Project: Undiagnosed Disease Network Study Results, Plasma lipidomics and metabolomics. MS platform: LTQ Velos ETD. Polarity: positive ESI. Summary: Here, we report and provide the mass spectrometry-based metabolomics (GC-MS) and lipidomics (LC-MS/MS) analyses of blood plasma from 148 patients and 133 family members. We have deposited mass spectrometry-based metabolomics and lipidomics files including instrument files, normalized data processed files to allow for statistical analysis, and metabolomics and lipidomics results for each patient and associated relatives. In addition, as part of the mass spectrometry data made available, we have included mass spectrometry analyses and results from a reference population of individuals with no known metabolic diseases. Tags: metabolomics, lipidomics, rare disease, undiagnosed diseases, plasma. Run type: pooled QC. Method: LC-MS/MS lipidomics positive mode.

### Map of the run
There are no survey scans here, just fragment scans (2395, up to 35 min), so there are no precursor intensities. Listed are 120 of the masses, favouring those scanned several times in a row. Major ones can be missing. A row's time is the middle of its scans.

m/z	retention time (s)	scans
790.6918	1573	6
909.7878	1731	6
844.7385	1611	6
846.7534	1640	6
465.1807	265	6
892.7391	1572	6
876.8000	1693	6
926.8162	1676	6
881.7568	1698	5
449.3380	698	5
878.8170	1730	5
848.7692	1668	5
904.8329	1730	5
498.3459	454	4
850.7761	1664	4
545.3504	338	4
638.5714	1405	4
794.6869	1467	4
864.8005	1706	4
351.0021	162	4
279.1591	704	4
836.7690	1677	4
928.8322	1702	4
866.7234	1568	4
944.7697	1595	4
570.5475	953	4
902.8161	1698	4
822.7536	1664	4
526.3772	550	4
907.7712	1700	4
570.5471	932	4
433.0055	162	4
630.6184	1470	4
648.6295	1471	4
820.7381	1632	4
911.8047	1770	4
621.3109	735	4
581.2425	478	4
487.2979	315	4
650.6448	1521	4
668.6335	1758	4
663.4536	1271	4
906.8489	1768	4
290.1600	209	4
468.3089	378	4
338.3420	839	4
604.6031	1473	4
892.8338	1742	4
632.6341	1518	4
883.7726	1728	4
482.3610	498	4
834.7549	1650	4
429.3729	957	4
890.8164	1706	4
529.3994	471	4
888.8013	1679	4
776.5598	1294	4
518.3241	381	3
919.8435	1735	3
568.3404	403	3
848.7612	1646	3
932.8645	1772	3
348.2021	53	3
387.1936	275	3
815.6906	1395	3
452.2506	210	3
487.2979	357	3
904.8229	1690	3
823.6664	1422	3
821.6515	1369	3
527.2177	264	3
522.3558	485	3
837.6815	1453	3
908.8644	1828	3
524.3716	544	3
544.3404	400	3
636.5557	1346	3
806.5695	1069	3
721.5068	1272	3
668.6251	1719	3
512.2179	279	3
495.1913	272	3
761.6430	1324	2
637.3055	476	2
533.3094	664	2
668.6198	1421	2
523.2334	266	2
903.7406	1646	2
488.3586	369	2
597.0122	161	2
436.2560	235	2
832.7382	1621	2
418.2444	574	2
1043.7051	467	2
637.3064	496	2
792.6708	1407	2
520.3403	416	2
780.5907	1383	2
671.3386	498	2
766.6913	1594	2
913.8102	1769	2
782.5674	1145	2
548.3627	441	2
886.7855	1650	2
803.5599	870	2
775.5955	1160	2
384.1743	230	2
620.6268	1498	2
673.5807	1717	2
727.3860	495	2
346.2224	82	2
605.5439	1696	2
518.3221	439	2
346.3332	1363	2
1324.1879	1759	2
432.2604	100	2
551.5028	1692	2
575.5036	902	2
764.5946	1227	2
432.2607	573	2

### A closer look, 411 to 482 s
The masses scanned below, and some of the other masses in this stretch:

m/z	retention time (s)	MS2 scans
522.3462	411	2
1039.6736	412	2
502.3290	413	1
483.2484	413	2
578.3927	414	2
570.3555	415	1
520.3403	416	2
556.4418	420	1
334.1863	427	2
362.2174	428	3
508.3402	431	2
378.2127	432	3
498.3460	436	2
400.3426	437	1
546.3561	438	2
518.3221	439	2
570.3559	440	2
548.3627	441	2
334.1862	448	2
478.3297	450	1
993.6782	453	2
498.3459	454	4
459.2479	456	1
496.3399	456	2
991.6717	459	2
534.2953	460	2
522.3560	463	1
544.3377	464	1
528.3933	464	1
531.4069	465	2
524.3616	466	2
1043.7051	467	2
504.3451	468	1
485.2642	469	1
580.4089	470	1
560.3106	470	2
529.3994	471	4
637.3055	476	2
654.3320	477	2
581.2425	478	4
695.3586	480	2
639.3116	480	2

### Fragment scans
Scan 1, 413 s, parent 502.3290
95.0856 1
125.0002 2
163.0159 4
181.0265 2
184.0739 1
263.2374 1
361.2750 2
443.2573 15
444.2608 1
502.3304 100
Best ion formula, uncertain: C26H49NO6P+.
Peaks: m/z 125.0002 C2H6O4P+; m/z 163.0159 C5H8O4P+; m/z 181.0265 C5H10O5P+; m/z 184.0739 C5H15NO4P+; m/z 361.2750 C23H37O3+; m/z 443.2573 C23H40O6P+ (C3H9N lost); m/z 502.3304 C26H49NO6P+ (precursor)

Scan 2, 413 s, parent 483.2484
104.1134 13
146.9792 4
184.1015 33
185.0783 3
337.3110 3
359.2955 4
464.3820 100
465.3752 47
Best ion formula, uncertain: C23H41NaO7P+. Another ion of the same compound would help confirm this. Much of the strong signal is not assigned to this ion.

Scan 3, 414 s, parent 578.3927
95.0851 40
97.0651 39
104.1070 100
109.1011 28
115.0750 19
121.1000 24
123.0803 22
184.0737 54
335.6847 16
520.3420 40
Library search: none. No confident formula. Fragments with one fitting formula: 123.0803 C8H11O+, 109.1011 C8H13+, 104.1070 C5H14NO+, 97.0651 C6H9O+, 95.0851 C7H11+. Commonly read as 104.1070 (choline), though other structures fit.

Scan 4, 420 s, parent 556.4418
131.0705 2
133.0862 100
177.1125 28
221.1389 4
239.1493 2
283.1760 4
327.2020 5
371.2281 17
[M+NH4]+ of C28H58O9; a weak lead is Octaethylene glycol monododecyl ether, CCCCCCCCCCCCOCCOCCOCCOCCOCCOCCOCCOCCO or something close to it.
Peaks: m/z 133.0862 C6H13O3+; m/z 177.1125 C8H17O4+; m/z 327.2020 C14H31O8+; m/z 371.2281 C16H35O9+

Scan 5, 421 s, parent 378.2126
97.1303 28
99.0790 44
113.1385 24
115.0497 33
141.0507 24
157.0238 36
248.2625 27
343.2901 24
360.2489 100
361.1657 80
Best ion formula, uncertain: C17H32NO8+. This scan alone may not settle the call.

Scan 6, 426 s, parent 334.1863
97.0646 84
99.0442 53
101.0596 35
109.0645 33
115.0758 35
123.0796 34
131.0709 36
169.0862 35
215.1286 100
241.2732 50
C15H28NO7+; most likely C15H24O7 as [M+NH4]+. No structure assigned. This scan alone may not settle the call.
Peaks: m/z 97.0646 C6H9O+; m/z 99.0442 C5H7O2+; m/z 101.0596 C5H9O2+; m/z 109.0645 C7H9O+; m/z 115.0758 C6H11O2+; m/z 123.0796 C8H11O+; m/z 131.0709 C6H11O3+; m/z 169.0862 C9H13O3+; m/z 215.1286 C11H19O4+

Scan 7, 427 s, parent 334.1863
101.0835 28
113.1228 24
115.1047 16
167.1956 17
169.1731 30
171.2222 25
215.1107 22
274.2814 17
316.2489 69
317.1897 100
The ion is C15H28NO7+. This scan alone may not settle the call.

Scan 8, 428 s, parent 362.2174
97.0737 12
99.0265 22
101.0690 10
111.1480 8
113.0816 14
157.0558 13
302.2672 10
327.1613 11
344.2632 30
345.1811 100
The ion is C17H32NO7+. This scan alone may not settle the call.

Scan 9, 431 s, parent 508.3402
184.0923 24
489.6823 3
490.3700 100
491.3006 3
Best ion formula, uncertain: C25H51NO7P+. This scan alone may not settle the call. Much of the strong signal is not assigned to this ion.

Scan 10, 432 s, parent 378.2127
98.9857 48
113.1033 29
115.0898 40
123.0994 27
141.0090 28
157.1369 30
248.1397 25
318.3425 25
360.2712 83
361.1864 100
Best ion formula, uncertain: C17H32NO8+. This scan alone may not settle the call.

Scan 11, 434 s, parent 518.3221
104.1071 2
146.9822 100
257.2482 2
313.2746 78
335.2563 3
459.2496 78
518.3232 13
Tentatively the lipid LPC 16:0 (C24H50NO7P, [M+Na]+).
Peaks: m/z 146.9822 C2H5NaO4P+; m/z 313.2746 C19H37O3+; m/z 459.2496 C21H41NaO7P+ (C3H9N lost); m/z 518.3232 C24H50NNaO7P+ (precursor)

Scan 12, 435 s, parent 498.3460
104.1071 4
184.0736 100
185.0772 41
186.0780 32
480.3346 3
Best ion formula, uncertain: C24H51NO7P+. What was isolated is the M+2 isotope of that ion.

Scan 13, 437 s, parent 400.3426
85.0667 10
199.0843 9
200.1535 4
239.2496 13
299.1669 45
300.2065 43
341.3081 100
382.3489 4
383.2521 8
The ion is C23H46NO4+. This scan alone may not settle the call.

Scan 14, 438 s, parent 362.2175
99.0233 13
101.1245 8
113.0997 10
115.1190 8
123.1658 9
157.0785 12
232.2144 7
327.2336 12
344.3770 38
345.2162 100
Best ion formula, uncertain: C17H32NO7+. This scan alone may not settle the call.
Possible structures for C17H28O7 [M+NH4]+ (probability): [6-oxo-6-(2-prop-2-enoyloxyethoxy)hexyl] 6-hydroxyhexanoate, C=CC(=O)OCCOC(=O)CCCCCOC(=O)CCCCCO 15%; Monic acid A, CC(=CC(=O)O)CC1OCC(CC2OC2C(C)C(C)O)C(O)C1O 7%; not listed 78%

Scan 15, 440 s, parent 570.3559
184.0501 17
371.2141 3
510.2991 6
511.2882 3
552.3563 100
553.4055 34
The ion is C30H53NO7P+. This scan alone may not settle the call. Much of the strong signal is not assigned to this ion.

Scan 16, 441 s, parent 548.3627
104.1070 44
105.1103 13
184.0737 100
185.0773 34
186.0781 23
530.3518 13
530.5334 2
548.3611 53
Tentatively the lipid LPC 20:3 (C28H52NO7P, [M+H]+). What was isolated is the M+2 isotope of that ion.

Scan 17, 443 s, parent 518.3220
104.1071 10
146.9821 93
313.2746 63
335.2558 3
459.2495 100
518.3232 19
Tentatively the lipid LPC 16:0 (C24H50NO7P, [M+Na]+).
Peaks: m/z 104.1071 C5H14NO+; m/z 146.9821 C2H5NaO4P+; m/z 313.2746 C19H37O3+; m/z 459.2495 C21H41NaO7P+ (C3H9N lost); m/z 518.3232 C24H50NNaO7P+ (precursor)

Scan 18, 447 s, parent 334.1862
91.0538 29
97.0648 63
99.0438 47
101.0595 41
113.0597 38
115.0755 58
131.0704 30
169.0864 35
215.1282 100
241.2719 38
C15H28NO7+; most likely C15H24O7 as [M+NH4]+. No structure assigned. This scan alone may not settle the call.
Peaks: m/z 91.0538 C7H7+; m/z 97.0648 C6H9O+; m/z 99.0438 C5H7O2+; m/z 101.0595 C5H9O2+; m/z 113.0597 C6H9O2+; m/z 115.0755 C6H11O2+; m/z 131.0704 C6H11O3+; m/z 169.0864 C9H13O3+; m/z 215.1282 C11H19O4+

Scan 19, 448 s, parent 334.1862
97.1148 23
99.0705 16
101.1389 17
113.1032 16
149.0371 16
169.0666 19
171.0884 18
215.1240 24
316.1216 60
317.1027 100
The ion is C15H28NO7+. This scan alone may not settle the call.

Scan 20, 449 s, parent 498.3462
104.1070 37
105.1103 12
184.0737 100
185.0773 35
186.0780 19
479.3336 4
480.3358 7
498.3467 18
The ion is C24H51NO7P+. What was isolated is the M+2 isotope of that ion.

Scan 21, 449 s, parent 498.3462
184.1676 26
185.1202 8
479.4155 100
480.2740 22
The ion is C24H51NO7P+. What was isolated is the M+2 isotope of that ion.

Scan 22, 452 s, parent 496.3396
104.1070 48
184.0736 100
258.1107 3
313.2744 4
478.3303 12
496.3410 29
lysophosphatidylcholine; LPC 16:0; C24H50NO7P; [M+H]+.
Peaks: m/z 104.1070 C5H14NO+; m/z 184.0736 C5H15NO4P+; m/z 478.3303 C24H49NO6P+ (H2O lost); m/z 496.3410 C24H51NO7P+ (precursor)

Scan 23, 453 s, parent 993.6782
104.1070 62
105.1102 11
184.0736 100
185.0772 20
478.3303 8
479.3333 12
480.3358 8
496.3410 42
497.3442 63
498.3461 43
Best ion formula, uncertain: C48H101N2O14P2+. What was isolated is the M+2 isotope of that ion.

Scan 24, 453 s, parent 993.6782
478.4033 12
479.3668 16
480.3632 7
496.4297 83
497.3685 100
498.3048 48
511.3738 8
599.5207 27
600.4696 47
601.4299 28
Best ion formula, uncertain: C48H101N2O14P2+. What was isolated is the M+2 isotope of that ion.

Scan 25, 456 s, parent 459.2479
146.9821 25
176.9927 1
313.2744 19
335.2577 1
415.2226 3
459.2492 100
[M+Na]+ of C21H41O7P; a weak lead is C=COP(=O)(O)OCC(O)COC(=O)CCCCCCCCCCCCCCC or something close to it.
Peaks: m/z 146.9821 C2H5NaO4P+; m/z 313.2744 C19H37O3+; m/z 415.2226 C19H37NaO6P+ (C2H4O lost); m/z 459.2492 C21H41NaO7P+ (precursor)
Possible structures for C21H41O7P [M+Na]+ (probability): C=COP(=O)(O)OCC(O)COC(=O)CCCCCCCCCCCCCCC 25%; CCCCCCCCCCCCCCCC(=O)OCC(O)COP1(=O)OCCO1 (in silico) 10%; not listed 65%

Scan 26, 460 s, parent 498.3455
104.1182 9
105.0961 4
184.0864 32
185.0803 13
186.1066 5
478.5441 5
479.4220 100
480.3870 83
Best ion formula, uncertain: C24H51NO7P+. What was isolated is the M+2 isotope of that ion.

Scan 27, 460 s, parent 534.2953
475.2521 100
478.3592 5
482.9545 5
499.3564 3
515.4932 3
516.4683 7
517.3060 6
Appears at about the same time as scan 22, and together they fit one molecule, C24H50NO7P, as [M+H]+ there and [M+K]+ here. So this ion is probably C24H50KNO7P+.

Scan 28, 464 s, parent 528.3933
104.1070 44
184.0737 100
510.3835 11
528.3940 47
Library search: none. No confident formula. Precursor loses H2O to 510.3835. Fragments with one fitting formula: 104.1070 C5H14NO+. Commonly read as 104.1070 (choline), though other structures fit.

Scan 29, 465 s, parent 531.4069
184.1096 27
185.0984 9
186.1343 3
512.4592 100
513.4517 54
Best ion formula, uncertain: C33H55O5+. This scan alone may not settle the call. Much of the strong signal is not assigned to this ion.

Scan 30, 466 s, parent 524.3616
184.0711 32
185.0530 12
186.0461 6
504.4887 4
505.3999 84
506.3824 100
The ion is C26H53NO7P+. What was isolated is the M+2 isotope of that ion.

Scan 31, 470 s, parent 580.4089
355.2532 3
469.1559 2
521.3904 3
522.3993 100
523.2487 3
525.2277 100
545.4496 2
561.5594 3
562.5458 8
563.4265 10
Best ion formula, uncertain: C28H59N3O7P+. This scan alone may not settle the call.

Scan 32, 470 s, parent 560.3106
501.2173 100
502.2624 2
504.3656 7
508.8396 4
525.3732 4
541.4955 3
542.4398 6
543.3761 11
The ion is C26H52KNO7P+. This scan alone may not settle the call. Much of the strong signal is not assigned to this ion.

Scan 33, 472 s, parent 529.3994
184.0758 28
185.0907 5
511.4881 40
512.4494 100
Best ion formula, uncertain: C32H53N2O4+. This scan alone may not settle the call. Much of the strong signal is not assigned to this ion.

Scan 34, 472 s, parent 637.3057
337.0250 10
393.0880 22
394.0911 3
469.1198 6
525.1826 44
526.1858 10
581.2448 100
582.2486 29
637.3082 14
Best ion formula, uncertain: C33H51O8P2+.
Peaks: m/z 393.0880 C15H23O8P2+; m/z 469.1198 C21H27O8P2+; m/z 525.1826 C25H35O8P2+; m/z 581.2448 C29H43O8P2+ (C4H8 lost); m/z 637.3082 C33H51O8P2+ (precursor)
Possible structures for C33H50O8P2 [M+H]+ (probability): CC(C)(C)c1ccc(OP2(=O)OCC3(CO2)COP(=O)(Oc2ccc(C(C)(C)C)cc2C(C)(C)C)OC3)c(C(C)(C)C)c1 47%; not listed 53%

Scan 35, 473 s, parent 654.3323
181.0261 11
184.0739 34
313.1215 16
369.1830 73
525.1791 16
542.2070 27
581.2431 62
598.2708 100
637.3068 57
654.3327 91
Best ion formula, uncertain: C33H54NO8P2+. This scan alone may not settle the call.
Peaks: m/z 181.0261 C5H10O5P+; m/z 184.0739 C5H15NO4P+; m/z 369.1830 C19H30O5P+; m/z 525.1791 C25H35O8P2+; m/z 542.2070 C25H38NO8P2+; m/z 581.2431 C29H43O8P2+ (C4H11N lost); m/z 598.2708 C29H46NO8P2+ (C4H8 lost); m/z 637.3068 C33H51O8P2+ (NH3 lost); m/z 654.3327 C33H54NO8P2+ (precursor)

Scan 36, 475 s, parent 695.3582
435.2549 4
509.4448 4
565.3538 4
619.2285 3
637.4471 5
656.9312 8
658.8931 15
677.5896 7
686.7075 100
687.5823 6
Best ion formula, uncertain: C35H57N2O8P2+. Another ion of the same compound would help confirm this. Much of the strong signal is not assigned to this ion.

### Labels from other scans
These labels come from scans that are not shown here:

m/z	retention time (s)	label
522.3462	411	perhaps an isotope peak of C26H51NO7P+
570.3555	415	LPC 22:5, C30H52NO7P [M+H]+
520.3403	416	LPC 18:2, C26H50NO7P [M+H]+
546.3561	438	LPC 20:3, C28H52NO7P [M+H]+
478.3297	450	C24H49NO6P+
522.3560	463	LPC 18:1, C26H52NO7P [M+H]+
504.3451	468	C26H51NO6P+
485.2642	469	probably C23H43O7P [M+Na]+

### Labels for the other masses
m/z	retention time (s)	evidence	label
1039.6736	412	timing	probably [2M+H]+ of the molecule that gives 520.3403 (LPC 18:2)
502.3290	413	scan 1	tentatively C26H49NO6P+
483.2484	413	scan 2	tentatively C23H41NaO7P+ (the spectrum may be mixed)
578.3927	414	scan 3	unknown
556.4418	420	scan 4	tentatively Octaethylene glycol monododecyl ether or an isomer, C28H58O9 [M+NH4]+, usually a lab contaminant
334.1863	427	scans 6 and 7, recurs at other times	probably C15H24O7 [M+NH4]+ (perhaps background, or a peak's tail)
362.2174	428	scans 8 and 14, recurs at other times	probably C17H32NO7+ (perhaps background, or a peak's tail)
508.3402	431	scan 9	tentatively C25H51NO7P+ (the spectrum may be mixed)
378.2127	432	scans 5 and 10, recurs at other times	tentatively C17H32NO8+ (perhaps background, or a peak's tail)
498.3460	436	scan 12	perhaps an isotope peak of C24H51NO7P+
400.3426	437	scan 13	probably C23H46NO4+
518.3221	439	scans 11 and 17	tentatively LPC 16:0, C24H50NO7P [M+Na]+
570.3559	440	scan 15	probably C30H53NO7P+ (the spectrum may be mixed)
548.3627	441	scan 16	perhaps an isotope peak of C28H53NO7P+
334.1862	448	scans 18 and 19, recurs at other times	probably C15H24O7 [M+NH4]+ (perhaps background, or a peak's tail)
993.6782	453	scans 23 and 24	perhaps an isotope peak of C48H101N2O14P2+
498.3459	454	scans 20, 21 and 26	perhaps an isotope peak of C24H51NO7P+
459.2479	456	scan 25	tentatively C=COP(=O)(O)OCC(O)COC(=O)CCCCCCCCCCCCCCC or an isomer, C21H41O7P [M+Na]+
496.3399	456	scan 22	LPC 16:0, C24H50NO7P [M+H]+
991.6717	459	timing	probably [2M+H]+ of the molecule that gives 496.3399 (LPC 16:0)
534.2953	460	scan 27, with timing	probably [M+K]+ of the molecule that gives 496.3399 (LPC 16:0)
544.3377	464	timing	probably [M+Na]+ of the molecule that gives 522.3560 (LPC 18:1)
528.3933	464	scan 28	unknown
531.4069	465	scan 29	tentatively C33H55O5+ (the spectrum may be mixed)
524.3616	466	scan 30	perhaps an isotope peak of C26H53NO7P+
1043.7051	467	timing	probably [2M+H]+ of the molecule that gives 522.3560 (LPC 18:1)
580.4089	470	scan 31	tentatively C28H59N3O7P+
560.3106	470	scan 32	probably C26H52KNO7P+ (the spectrum may be mixed)
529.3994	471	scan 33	tentatively C32H53N2O4+ (the spectrum may be mixed)
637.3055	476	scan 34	tentatively C33H51O8P2+
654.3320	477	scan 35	tentatively C33H54NO8P2+
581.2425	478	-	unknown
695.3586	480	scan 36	tentatively C35H57N2O8P2+ (the spectrum may be mixed)
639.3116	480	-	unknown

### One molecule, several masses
- At 416 s, 2 masses probably come from one molecule, LPC 18:2 (C26H50NO7P): 520.3403 [M+H]+ and 1039.6736 [2M+H]+.
- At 456 s, 3 masses probably come from one molecule, LPC 16:0 (C24H50NO7P): 496.3399 [M+H]+, 534.2953 [M+K]+ and 991.6717 [2M+H]+.
- At 463 s, 3 masses probably come from one molecule, LPC 18:1 (C26H52NO7P): 522.3560 [M+H]+, 544.3377 [M+Na]+ and 1043.7051 [2M+H]+.